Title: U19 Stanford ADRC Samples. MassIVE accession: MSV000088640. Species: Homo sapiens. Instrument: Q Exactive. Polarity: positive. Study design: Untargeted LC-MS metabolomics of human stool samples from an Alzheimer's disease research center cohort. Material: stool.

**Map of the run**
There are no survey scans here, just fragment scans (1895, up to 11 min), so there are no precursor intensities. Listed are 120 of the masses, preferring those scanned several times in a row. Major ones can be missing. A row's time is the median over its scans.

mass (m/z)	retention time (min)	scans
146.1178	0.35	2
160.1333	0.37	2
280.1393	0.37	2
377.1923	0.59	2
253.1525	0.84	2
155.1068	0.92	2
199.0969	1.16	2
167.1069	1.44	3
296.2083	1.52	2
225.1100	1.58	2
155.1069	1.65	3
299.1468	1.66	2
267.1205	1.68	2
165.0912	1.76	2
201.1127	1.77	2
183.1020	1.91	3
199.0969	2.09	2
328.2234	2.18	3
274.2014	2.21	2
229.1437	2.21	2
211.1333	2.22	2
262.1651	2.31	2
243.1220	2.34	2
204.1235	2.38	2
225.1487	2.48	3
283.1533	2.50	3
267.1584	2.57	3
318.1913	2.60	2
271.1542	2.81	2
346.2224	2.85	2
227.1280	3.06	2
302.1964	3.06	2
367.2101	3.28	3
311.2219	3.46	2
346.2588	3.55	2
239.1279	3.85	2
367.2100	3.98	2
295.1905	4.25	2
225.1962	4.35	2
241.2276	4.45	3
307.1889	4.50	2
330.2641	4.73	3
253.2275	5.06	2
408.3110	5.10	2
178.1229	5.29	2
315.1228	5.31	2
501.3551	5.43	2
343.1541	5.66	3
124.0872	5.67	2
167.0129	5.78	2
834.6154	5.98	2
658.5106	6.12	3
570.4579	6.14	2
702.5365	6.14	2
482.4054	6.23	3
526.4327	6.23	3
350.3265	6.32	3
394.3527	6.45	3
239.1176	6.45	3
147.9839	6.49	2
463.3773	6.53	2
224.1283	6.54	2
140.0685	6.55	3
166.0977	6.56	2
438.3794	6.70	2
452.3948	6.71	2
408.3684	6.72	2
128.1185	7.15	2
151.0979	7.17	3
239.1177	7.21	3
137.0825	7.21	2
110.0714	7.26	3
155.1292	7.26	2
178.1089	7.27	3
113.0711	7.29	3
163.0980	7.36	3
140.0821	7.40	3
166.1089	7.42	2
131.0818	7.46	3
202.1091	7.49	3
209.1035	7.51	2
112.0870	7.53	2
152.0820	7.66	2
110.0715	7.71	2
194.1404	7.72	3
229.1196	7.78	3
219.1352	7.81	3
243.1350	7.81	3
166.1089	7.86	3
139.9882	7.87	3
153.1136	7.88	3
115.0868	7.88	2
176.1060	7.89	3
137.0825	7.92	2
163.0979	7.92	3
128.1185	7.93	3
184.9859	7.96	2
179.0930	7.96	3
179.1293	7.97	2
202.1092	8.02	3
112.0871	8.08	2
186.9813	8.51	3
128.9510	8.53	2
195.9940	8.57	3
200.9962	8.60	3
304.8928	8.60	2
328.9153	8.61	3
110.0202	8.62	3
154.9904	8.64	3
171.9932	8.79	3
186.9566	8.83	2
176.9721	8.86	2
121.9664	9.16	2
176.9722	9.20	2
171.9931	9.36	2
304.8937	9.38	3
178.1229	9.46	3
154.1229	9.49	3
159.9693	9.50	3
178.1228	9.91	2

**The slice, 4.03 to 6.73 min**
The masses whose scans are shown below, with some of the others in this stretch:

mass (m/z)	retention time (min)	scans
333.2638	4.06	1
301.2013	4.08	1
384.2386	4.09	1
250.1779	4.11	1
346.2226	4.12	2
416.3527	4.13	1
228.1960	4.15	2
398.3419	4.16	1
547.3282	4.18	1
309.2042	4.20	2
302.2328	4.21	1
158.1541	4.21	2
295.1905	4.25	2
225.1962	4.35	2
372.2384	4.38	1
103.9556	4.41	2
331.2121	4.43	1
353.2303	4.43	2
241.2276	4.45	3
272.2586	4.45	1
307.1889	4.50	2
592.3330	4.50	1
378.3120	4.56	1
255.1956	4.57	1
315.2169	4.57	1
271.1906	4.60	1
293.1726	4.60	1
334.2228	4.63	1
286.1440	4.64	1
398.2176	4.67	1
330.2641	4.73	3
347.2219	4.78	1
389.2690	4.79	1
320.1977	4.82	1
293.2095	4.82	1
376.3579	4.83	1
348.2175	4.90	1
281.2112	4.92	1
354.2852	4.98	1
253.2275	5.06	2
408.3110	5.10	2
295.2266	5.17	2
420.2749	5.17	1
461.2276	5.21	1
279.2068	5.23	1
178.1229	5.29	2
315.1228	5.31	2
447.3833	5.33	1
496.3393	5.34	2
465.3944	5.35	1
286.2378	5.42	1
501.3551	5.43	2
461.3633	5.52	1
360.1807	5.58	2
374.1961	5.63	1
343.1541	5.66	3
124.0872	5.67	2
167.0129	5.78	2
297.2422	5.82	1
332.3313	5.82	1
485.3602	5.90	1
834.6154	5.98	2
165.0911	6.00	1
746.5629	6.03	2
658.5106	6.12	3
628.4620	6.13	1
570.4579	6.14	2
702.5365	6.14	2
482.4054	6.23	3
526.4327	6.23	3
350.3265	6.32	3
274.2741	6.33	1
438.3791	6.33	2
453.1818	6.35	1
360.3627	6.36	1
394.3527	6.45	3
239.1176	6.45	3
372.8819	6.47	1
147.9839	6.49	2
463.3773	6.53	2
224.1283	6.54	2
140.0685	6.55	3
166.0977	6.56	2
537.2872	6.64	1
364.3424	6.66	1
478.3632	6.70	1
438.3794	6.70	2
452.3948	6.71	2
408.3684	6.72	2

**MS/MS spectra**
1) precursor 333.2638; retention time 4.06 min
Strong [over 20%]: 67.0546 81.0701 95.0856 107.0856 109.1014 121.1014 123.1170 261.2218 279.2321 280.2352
Ion C18H37O5+, likely [M+H]+ of C18H36O5; structure open. Estimated probability 0.96. Likely class: Fatty Acyls.
Peak assignments:
- 67.0546 = C5H7+
- 81.0701 = C6H9+
- 95.0856 = C7H11+
- 107.0856 = C8H11+
- 109.1014 = C8H13+
- 121.1014 = C9H13+
- 123.1170 = C9H15+
- 261.2218 = C18H29O+
- 279.2321 = C18H31O2+ (loss of 3 H2O)
Candidates for C18H36O5 [M+H]+, with the chance of each:
- 0.05 CCCCCC(O)C(O)CC(O)CCCCCCCCC(=O)O (in silico)
- 0.04 9,10,13-trihydroxystearic acid, CCCCCC(O)CCC(O)C(O)CCCCCCCC(=O)O
- 0.03 9,12,13-trihydroxyoctadecanoic acid, CCCCCC(O)C(O)CCC(O)CCCCCCCC(=O)O (in silico)
- 0.88 other

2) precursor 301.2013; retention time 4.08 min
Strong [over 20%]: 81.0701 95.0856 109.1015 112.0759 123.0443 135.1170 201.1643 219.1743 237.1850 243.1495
Neutral losses: CH2O2 + H2O to 237.1850. By mass alone: 135.1170 C10H15+, 112.0759 C6H10NO+, 109.1015 C8H13+, 95.0856 C7H11+, 81.0701 C6H9+. Formula: undetermined. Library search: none.

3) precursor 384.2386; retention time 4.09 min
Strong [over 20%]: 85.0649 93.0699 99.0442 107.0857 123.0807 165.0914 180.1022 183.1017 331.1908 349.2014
Composition C20H34NO6+; not identified further. Estimated probability 0.93.
Peak assignments:
- 85.0649 = C5H9O+
- 93.0699 = C7H9+
- 99.0442 = C5H7O2+
- 107.0857 = C8H11+
- 123.0807 = C8H11O+
- 165.0914 = C10H13O2+
- 180.1022 = C10H14NO2+
- 183.1017 = C10H15O3+
- 331.1908 = C20H27O4+ (loss of 2 H2O + NH3)
- 349.2014 = C20H29O5+ (loss of H2O + NH3)

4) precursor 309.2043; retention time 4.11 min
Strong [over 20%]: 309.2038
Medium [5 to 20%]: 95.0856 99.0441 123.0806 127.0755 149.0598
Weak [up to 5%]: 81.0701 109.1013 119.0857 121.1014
Ion C16H30NaO4+, likely [M+Na]+ of C16H30O4; structure open. This ion alone may not settle the call. Estimated probability 0.78.
Peak assignments:
- 81.0701 = C6H9+
- 95.0856 = C7H11+
- 99.0441 = C5H7O2+
- 109.1013 = C8H13+
- 119.0857 = C9H11+
- 121.1014 = C9H13+
- 123.0806 = C8H11O+
- 127.0755 = C7H11O2+ (loss of C9H19NaO2)
- 309.2038 = precursor

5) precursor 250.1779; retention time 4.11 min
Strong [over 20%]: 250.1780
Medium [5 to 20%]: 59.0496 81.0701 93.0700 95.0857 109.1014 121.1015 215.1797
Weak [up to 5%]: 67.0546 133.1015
[M+Na]+ of C13H25NO2; a weak lead is 13-aminotridec-8-enoic acid, NCCCCC=CCCCCCCC(=O)O or something close to it. Estimated probability 0.59. Likely class: Fatty Acyls. This ion alone may not settle the call.
Peak assignments:
- 59.0496 = C3H7O+ (loss of C10H18NNaO)
- 67.0546 = C5H7+ (loss of C8H18NNaO2)
- 81.0701 = C6H9+ (loss of C7H16NNaO2)
- 93.0700 = C7H9+
- 95.0857 = C7H11+ (loss of C6H14NNaO2)
- 109.1014 = C8H13+ (loss of C5H12NNaO2)
- 121.1015 = C9H13+
- 133.1015 = C10H13+
- 250.1780 = precursor

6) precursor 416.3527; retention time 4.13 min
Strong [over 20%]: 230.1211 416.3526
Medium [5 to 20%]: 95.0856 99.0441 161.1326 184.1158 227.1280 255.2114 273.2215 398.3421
Composition C27H46NO2+; not identified further. Estimated probability 1.00.
Peak assignments:
- 95.0856 = C7H11+
- 99.0441 = C5H7O2+
- 161.1326 = C12H17+
- 255.2114 = C19H27+ (loss of C8H19NO2)
- 273.2215 = C19H29O+ (loss of C8H17NO)
- 398.3421 = C27H44NO+ (loss of H2O)
- 416.3526 = precursor

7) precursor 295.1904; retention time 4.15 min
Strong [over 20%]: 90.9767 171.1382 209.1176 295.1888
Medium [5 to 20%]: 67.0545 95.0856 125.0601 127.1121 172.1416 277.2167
Ion C17H27O4+, likely [M+H]+ of C17H26O4; structure open. Estimated probability 0.78.
Peak assignments:
- 67.0545 = C5H7+
- 95.0856 = C7H11+
- 125.0601 = C7H9O2+ (loss of C10H18O2)
- 127.1121 = C8H15O+ (loss of C9H12O3)
- 171.1382 = C10H19O2+ (loss of C7H8O2)
- 209.1176 = C12H17O3+ (loss of C5H10O)
- 295.1888 = precursor

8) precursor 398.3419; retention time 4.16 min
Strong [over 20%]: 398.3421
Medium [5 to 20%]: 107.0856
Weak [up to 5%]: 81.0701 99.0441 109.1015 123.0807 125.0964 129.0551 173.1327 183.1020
Ion formula probably C27H44NO+. Estimated probability 0.51.
Peak assignments:
- 81.0701 = C6H9+
- 107.0856 = C8H11+
- 109.1015 = C8H13+
- 123.0807 = C8H11O+
- 125.0964 = C8H13O+
- 173.1327 = C13H17+
- 398.3421 = precursor
Candidates for C27H43NO [M+H]+, with the chance of each:
- 0.20 Solanidine, CC1CCC2C(C)C3C(CC4C5CC=C6CC(O)CCC6(C)C5CCC43C)N2C1
- 0.80 other

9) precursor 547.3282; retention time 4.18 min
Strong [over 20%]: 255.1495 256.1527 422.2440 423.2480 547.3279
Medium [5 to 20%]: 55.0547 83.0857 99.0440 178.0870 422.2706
Ion C32H43N4O4+, likely [M+H]+ of C32H42N4O4; structure open. Estimated probability 0.76. Likely class: Tetrapyrroles and derivatives.
Peak assignments:
- 55.0547 = C4H7+
- 83.0857 = C6H11+
- 99.0440 = C5H7O2+
- 178.0870 = C10H12NO2+
- 255.1495 = C16H19N2O+
- 422.2440 = C25H32N3O3+ (loss of C7H11NO)
- 422.2706 = C27H36NO3+ (loss of C5H7N3O)
- 547.3279 = precursor

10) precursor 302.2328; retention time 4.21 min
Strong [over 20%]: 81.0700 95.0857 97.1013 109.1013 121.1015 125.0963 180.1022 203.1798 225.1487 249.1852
Composition C16H32NO4+; not identified further. Estimated probability 1.00.
Peak assignments:
- 81.0700 = C6H9+
- 95.0857 = C7H11+
- 97.1013 = C7H13+
- 109.1013 = C8H13+ (loss of C8H19NO4)
- 121.1015 = C9H13+
- 125.0963 = C8H13O+ (loss of C8H19NO3)
- 203.1798 = C15H23+
- 225.1487 = C13H21O3+
- 249.1852 = C16H25O2+ (loss of 2 H2O + NH3)

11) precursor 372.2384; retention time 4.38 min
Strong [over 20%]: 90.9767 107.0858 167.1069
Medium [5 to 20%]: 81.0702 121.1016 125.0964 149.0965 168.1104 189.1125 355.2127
Ion C19H34NO6+, likely [M+NH4]+ of C19H30O6; structure open. Estimated probability 0.95.
Peak assignments:
- 81.0702 = C6H9+
- 107.0858 = C8H11+
- 121.1016 = C9H13+
- 125.0964 = C8H13O+
- 149.0965 = C10H13O+
- 167.1069 = C10H15O2+
- 189.1125 = C9H17O4+ (loss of C10H17NO2)
- 355.2127 = C19H31O6+ (loss of NH3)

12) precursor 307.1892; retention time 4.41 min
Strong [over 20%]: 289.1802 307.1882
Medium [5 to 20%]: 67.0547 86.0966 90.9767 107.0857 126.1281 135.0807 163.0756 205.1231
By mass alone: 135.0807 C9H11O+, 126.1281 C8H16N+, 107.0857 C8H11+, 86.0966 C5H12N+, 67.0547 C5H7+. Often a marker: 86.0966 (leucine or isoleucine immonium); isomers are possible. Formula: undetermined. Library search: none.

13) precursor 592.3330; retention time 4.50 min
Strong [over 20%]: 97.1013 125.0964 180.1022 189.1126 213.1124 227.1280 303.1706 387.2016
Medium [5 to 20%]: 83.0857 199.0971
Composition C28H50NO12+; not identified further. Estimated probability 0.98.
Peak assignments:
- 83.0857 = C6H11+
- 97.1013 = C7H13+
- 125.0964 = C8H13O+
- 180.1022 = C10H14NO2+
- 189.1126 = C9H17O4+
- 199.0971 = C10H15O4+
- 213.1124 = C11H17O4+
- 227.1280 = C12H19O4+
- 387.2016 = C19H31O8+

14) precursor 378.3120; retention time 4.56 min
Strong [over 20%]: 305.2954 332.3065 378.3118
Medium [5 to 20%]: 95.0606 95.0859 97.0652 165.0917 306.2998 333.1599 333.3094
Ion formula probably C22H40N3O2+. Estimated probability 0.77.
Peak assignments:
- 95.0606 = C5H7N2+
- 95.0859 = C7H11+
- 97.0652 = C6H9O+
- 165.0917 = C10H13O2+
- 305.2954 = C20H37N2+ (loss of C2H3NO2)
- 332.3065 = C21H38N3+ (loss of CH2O2)
- 378.3118 = precursor

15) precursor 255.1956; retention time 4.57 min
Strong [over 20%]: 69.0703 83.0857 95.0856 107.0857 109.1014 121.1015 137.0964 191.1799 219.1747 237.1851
Ion C15H27O3+, likely [M+H]+ of C15H26O3; structure open. Estimated probability 0.86.
Peak assignments:
- 69.0703 = C5H9+ (loss of C10H18O3)
- 83.0857 = C6H11+ (loss of C9H16O3)
- 95.0856 = C7H11+ (loss of C8H16O3)
- 107.0857 = C8H11+ (loss of C7H16O3)
- 109.1014 = C8H13+ (loss of C7H14O3)
- 121.1015 = C9H13+ (loss of C6H14O3)
- 137.0964 = C9H13O+ (loss of C6H14O2)
- 191.1799 = C14H23+ (loss of CH2O2 + H2O)
- 219.1747 = C15H23O+ (loss of 2 H2O)
- 237.1851 = C15H25O2+ (loss of H2O)

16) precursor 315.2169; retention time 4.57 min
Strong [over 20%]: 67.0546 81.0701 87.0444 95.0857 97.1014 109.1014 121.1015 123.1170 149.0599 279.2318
Ion C17H31O5+, likely [M+H]+ of C17H30O5; structure open. Estimated probability 0.78.
Peak assignments:
- 67.0546 = C5H7+
- 81.0701 = C6H9+
- 87.0444 = C4H7O2+
- 95.0857 = C7H11+
- 97.1014 = C7H13+
- 109.1014 = C8H13+
- 121.1015 = C9H13+ (loss of C8H18O5)
- 123.1170 = C9H15+ (loss of C8H16O5)
- 149.0599 = C9H9O2+

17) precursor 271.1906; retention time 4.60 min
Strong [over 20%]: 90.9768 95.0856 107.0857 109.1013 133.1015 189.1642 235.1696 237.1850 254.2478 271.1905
Composition C15H27O4+; not identified further. Estimated probability 0.99.
Peak assignments:
- 95.0856 = C7H11+ (loss of C8H16O4)
- 107.0857 = C8H11+ (loss of C7H16O4)
- 109.1013 = C8H13+ (loss of C7H14O4)
- 133.1015 = C10H13+
- 189.1642 = C14H21+
- 235.1696 = C15H23O2+ (loss of 2 H2O)
- 271.1905 = precursor

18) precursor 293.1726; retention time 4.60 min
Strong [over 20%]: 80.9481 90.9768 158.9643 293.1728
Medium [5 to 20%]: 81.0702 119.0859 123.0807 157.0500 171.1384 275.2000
Composition C15H26NaO4+; not identified further. This scan alone may not settle the call.

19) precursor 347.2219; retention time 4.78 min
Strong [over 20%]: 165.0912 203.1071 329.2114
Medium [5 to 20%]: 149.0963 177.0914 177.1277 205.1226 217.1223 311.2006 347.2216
Ion C21H31O4+, likely [M+H]+ of C21H30O4; structure open. Estimated probability 0.96.
Peak assignments:
- 149.0963 = C10H13O+ (loss of C11H18O3)
- 165.0912 = C10H13O2+ (loss of C11H18O2)
- 177.0914 = C11H13O2+ (loss of C10H18O2)
- 177.1277 = C12H17O+ (loss of C9H14O3)
- 203.1071 = C13H15O2+ (loss of C8H16O2)
- 205.1226 = C13H17O2+ (loss of C8H14O2)
- 217.1223 = C14H17O2+ (loss of C7H14O2)
- 311.2006 = C21H27O2+ (loss of 2 H2O)
- 329.2114 = C21H29O3+ (loss of H2O)
- 347.2216 = precursor
Candidates for C21H30O4 [M+H]+, with the chance of each:
- 0.13 Cc1c(C)c2c(c(C)c1O)C=CC(C)(CCCC(C)CCC(=O)O)O2 (in silico)
- 0.87 other

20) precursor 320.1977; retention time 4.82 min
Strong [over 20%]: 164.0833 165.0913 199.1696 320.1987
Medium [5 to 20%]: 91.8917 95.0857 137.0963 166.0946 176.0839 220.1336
Formula candidates: C17H26N3O3+ 0.55; C15H31NO4P+ 0.45. The first would be C17H25N3O3 as [M+H]+. Assuming C17H26N3O3+: fragment formulas: 220.1336 C13H18NO2+, 199.1696 C12H23O2+, 165.0913 C10H13O2+, 137.0963 C9H13O+, 95.0857 C7H11+. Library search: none.

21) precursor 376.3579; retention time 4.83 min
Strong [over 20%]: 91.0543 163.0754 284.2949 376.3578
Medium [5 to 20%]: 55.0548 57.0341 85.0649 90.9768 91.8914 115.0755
By mass alone: 115.0755 C6H11O2+, 91.0543 C7H7+, 85.0649 C5H9O+, 57.0341 C3H5O+, 55.0548 C4H7+. Often a marker: 91.0543 (benzyl or tropylium); isomers are possible. Formula: undetermined. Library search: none.

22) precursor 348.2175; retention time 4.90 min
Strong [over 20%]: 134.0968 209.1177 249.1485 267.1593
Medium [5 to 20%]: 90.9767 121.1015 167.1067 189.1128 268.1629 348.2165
Composition C20H30NO4+; not identified further. Estimated probability 0.96.
Peak assignments:
- 121.1015 = C9H13+
- 134.0968 = C9H12N+
- 167.1067 = C10H15O2+ (loss of C10H15NO2)
- 189.1128 = C9H17O4+ (loss of C11H13N)
- 209.1177 = C12H17O3+ (loss of C8H13NO)
- 249.1485 = C15H21O3+ (loss of C5H9NO)
- 267.1593 = C15H23O4+ (loss of C5H7N)
- 348.2165 = precursor

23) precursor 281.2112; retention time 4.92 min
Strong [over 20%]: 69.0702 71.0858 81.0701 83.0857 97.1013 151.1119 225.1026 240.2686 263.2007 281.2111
Composition C17H29O3+; not identified further. Estimated probability 1.00.
Peak assignments:
- 69.0702 = C5H9+
- 71.0858 = C5H11+
- 81.0701 = C6H9+
- 83.0857 = C6H11+ (loss of C11H18O3)
- 97.1013 = C7H13+ (loss of C10H16O3)
- 151.1119 = C10H15O+ (loss of C7H14O2)
- 263.2007 = C17H27O2+ (loss of H2O)
- 281.2111 = precursor

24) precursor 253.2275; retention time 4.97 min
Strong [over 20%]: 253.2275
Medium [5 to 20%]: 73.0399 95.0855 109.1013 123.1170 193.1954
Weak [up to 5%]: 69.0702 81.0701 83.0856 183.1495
Composition C15H29N2O+; not identified further. Estimated probability 0.97.
Peak assignments:
- 69.0702 = C5H9+ (loss of C10H20N2O)
- 73.0399 = C2H5N2O+ (loss of C13H24)
- 81.0701 = C6H9+ (loss of C9H20N2O)
- 83.0856 = C6H11+ (loss of C9H18N2O)
- 95.0855 = C7H11+ (loss of C8H18N2O)
- 109.1013 = C8H13+ (loss of C7H16N2O)
- 123.1170 = C9H15+ (loss of C6H14N2O)
- 183.1495 = C10H19N2O+ (loss of C5H10)
- 193.1954 = C14H25+ (loss of CH4N2O)
- 253.2275 = precursor

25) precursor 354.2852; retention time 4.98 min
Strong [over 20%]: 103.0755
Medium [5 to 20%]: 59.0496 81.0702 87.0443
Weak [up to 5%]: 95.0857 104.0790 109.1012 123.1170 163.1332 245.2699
Ion C17H40NO6+, likely [M+NH4]+ of C17H36O6; structure open. Estimated probability 0.91. Likely class: Organooxygen compounds.
Peak assignments:
- 59.0496 = C3H7O+
- 81.0702 = C6H9+
- 87.0443 = C4H7O2+
- 95.0857 = C7H11+
- 103.0755 = C5H11O2+
- 123.1170 = C9H15+
Candidates for C17H36O6 [M+NH4]+, with the chance of each:
- 0.42 CCCCOCCOCCOCOCCOCCOCCCC
- 0.58 other

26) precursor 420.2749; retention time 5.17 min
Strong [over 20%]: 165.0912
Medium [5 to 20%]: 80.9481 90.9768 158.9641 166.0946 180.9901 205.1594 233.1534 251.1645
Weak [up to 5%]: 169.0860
Composition C24H38NO5+; not identified further. Estimated probability 0.96.
Peak assignments:
- 165.0912 = C10H13O2+
- 169.0860 = C9H13O3+
- 205.1594 = C14H21O+
- 233.1534 = C15H21O2+ (loss of C9H17NO3)
- 251.1645 = C15H23O3+ (loss of C9H15NO2)

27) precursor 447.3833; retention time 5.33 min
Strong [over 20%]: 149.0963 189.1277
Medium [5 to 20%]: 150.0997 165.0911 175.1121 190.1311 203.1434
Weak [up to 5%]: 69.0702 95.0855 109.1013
Ion C29H51O3+, likely [M+H]+ of C29H50O3; structure open. Estimated probability 0.96. Likely class: Prenol lipids.
Peak assignments:
- 69.0702 = C5H9+
- 95.0855 = C7H11+
- 109.1013 = C8H13+
- 149.0963 = C10H13O+
- 165.0911 = C10H13O2+
- 175.1121 = C12H15O+
- 189.1277 = C13H17O+
- 203.1434 = C14H19O+
Candidates for C29H50O3 [M+H]+, with the chance of each:
- 0.07 13-hydroxy-alpha-tocopherol, Cc1c(C)c2c(c(C)c1O)CCC(C)(CCCC(C)CCCC(C)CCCC(C)CO)O2
- 0.05 Cc1c(C)c2c(c(C)c1O)CCC(C)(CCCC(C)CCCC(C)CCCC(C)(C)O)O2
- 0.03 Tocopherylquinone, CC1=C(C)C(=O)C(CCC(C)(O)CCCC(C)CCCC(C)CCCC(C)C)=C(C)C1=O
- 0.85 other

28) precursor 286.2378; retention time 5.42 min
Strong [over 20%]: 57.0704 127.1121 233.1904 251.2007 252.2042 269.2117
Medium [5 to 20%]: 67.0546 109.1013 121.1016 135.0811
Composition C16H32NO3+; not identified further. Estimated probability 0.99.
Peak assignments:
- 57.0704 = C4H9+
- 67.0546 = C5H7+
- 109.1013 = C8H13+ (loss of C8H19NO3)
- 121.1016 = C9H13+
- 127.1121 = C8H15O+ (loss of C8H17NO2)
- 135.0811 = C9H11O+
- 233.1904 = C16H25O+ (loss of 2 H2O + NH3)
- 251.2007 = C16H27O2+ (loss of H2O + NH3)
- 269.2117 = C16H29O3+ (loss of NH3)

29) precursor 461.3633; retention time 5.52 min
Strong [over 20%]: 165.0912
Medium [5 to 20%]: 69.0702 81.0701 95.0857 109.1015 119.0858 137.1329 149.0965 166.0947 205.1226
Composition C29H49O4+; not identified further. Estimated probability 1.00. Likely class: Prenol lipids.
Peak assignments:
- 69.0702 = C5H9+
- 81.0701 = C6H9+
- 95.0857 = C7H11+
- 109.1015 = C8H13+
- 119.0858 = C9H11+
- 137.1329 = C10H17+
- 149.0965 = C10H13O+
- 165.0912 = C10H13O2+
- 205.1226 = C13H17O2+

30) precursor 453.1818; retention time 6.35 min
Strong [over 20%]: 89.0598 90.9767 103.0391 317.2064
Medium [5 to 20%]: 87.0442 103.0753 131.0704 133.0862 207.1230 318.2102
By mass alone: 133.0862 C6H13O3+, 131.0704 C6H11O3+, 103.0753 C5H11O2+, 103.0391 C4H7O3+, 89.0598 C4H9O2+, 87.0442 C4H7O2+. Often a marker: 133.0862 (polyethylene glycol unit), 89.0598 (polyethylene glycol unit); isomers are possible. Formula candidates: C18H34N2O7PS+ 0.34. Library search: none.

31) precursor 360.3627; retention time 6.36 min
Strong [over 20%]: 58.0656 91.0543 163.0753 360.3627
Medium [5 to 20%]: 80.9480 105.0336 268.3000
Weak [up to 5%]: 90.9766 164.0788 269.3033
[M]+ of C25H46N; a weak lead is Cetalkonium, CCCCCCCCCCCCCCCC[N+](C)(C)Cc1ccccc1 or something close to it. The call may need more than this one scan. Estimated probability 0.63.
Peak assignments:
- 58.0656 = C3H8N+
- 91.0543 = C7H7+
- 268.3000 = C18H38N+ (loss of C7H8)
- 360.3627 = precursor

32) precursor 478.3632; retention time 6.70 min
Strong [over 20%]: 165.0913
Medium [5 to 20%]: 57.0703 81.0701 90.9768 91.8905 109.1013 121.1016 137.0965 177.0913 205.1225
By mass alone: 165.0913 C10H13O2+, 137.0965 C9H13O+, 121.1016 C9H13+, 109.1013 C8H13+, 81.0701 C6H9+, 57.0703 C4H9+. Formula: undetermined. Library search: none.

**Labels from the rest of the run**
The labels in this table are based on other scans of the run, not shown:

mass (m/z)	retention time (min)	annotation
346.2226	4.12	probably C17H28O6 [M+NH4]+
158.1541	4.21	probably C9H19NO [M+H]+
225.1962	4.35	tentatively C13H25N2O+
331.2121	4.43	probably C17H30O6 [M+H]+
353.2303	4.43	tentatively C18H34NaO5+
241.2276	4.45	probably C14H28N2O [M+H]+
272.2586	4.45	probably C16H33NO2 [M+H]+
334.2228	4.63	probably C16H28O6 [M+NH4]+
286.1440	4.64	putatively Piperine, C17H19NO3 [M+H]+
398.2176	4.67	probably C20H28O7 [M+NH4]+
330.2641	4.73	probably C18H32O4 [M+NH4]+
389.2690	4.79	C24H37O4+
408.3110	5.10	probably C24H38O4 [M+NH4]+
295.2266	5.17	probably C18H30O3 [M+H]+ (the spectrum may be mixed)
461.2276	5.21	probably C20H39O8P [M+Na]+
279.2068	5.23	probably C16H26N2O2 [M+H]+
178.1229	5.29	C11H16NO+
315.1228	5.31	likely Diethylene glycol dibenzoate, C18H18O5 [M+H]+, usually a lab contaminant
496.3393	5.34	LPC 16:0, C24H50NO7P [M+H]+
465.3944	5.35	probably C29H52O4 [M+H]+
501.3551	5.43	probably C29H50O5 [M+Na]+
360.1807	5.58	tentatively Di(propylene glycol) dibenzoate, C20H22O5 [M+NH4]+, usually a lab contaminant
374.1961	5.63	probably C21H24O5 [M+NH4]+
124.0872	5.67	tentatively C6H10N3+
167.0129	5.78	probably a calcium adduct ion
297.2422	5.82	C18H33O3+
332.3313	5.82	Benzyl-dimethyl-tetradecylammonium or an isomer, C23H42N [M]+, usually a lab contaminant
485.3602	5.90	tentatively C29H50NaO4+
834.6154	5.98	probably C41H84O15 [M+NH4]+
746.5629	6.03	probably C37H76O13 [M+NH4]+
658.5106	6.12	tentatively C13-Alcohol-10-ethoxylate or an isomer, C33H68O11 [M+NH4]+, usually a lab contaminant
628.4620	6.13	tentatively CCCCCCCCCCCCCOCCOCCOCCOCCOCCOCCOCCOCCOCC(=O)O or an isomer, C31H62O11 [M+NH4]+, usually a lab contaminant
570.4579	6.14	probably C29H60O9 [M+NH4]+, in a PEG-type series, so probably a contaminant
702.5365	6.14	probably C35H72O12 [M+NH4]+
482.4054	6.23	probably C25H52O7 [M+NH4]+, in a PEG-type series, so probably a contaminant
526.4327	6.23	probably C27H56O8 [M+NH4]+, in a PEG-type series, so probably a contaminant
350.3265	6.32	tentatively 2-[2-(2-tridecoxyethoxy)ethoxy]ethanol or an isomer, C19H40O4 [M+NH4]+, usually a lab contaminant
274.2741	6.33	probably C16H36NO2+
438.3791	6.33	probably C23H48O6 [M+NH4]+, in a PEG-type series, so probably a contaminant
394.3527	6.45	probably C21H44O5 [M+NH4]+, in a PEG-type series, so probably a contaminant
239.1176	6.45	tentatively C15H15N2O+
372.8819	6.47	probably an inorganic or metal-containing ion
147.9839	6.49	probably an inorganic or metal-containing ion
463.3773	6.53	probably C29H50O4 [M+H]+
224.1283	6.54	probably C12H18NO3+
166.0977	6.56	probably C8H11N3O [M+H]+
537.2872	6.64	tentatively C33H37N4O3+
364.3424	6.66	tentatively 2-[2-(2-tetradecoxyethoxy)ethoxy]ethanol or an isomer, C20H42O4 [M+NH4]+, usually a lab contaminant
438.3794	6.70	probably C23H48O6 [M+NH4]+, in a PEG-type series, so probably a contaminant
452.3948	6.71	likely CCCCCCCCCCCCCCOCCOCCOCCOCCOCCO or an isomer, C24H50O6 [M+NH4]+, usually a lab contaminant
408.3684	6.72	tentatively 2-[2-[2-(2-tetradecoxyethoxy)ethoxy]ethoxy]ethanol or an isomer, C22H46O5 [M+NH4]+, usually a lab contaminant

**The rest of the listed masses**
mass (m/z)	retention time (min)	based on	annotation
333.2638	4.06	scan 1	probably C18H36O5 [M+H]+
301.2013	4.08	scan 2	unassigned
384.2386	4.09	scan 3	C20H34NO6+
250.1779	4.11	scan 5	tentatively 13-aminotridec-8-enoic acid or an isomer, C13H25NO2 [M+Na]+
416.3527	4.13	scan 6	C27H46NO2+
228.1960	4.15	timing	probably [M+H]+ of the molecule that gives 250.1779 (tentatively 13-aminotridec-8-enoic acid or an isomer)
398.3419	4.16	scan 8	tentatively C27H44NO+
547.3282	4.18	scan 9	probably C32H42N4O4 [M+H]+
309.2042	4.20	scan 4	probably C16H30O4 [M+Na]+
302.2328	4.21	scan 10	C16H32NO4+
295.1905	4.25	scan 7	probably C17H26O4 [M+H]+
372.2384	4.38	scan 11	probably C19H30O6 [M+NH4]+
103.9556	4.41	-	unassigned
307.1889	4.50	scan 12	unassigned
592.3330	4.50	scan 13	C28H50NO12+
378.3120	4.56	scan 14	tentatively C22H40N3O2+
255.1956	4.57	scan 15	probably C15H26O3 [M+H]+
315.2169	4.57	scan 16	probably C17H30O5 [M+H]+
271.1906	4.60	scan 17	C15H27O4+
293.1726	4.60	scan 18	probably C15H26NaO4+
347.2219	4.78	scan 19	probably C21H30O4 [M+H]+
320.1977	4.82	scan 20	unassigned
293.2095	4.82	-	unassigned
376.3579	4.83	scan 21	unassigned
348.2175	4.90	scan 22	C20H30NO4+
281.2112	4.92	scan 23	C17H29O3+
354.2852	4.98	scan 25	probably C17H36O6 [M+NH4]+
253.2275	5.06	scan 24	C15H29N2O+
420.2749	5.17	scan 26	C24H38NO5+
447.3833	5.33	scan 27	probably C29H50O3 [M+H]+
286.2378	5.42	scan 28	C16H32NO3+
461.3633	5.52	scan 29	C29H49O4+
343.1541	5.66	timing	probably [M+H]+ of the molecule that gives 360.1807 (tentatively Di(propylene glycol) dibenzoate), usually a lab contaminant
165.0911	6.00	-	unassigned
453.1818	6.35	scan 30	unassigned
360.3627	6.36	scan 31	tentatively Cetalkonium or an isomer, C25H46N [M]+, usually a lab contaminant
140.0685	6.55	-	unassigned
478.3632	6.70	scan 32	unassigned

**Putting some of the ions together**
- At 4.11 min, 2 masses probably come from one molecule, tentatively 13-aminotridec-8-enoic acid or an isomer (C13H25NO2): 250.1779 [M+Na]+ and 228.1960 [M+H]+.
- At 5.58 min, 2 masses probably come from one molecule, tentatively Di(propylene glycol) dibenzoate (C20H22O5), usually a lab contaminant: 360.1807 [M+NH4]+ and 343.1541 [M+H]+.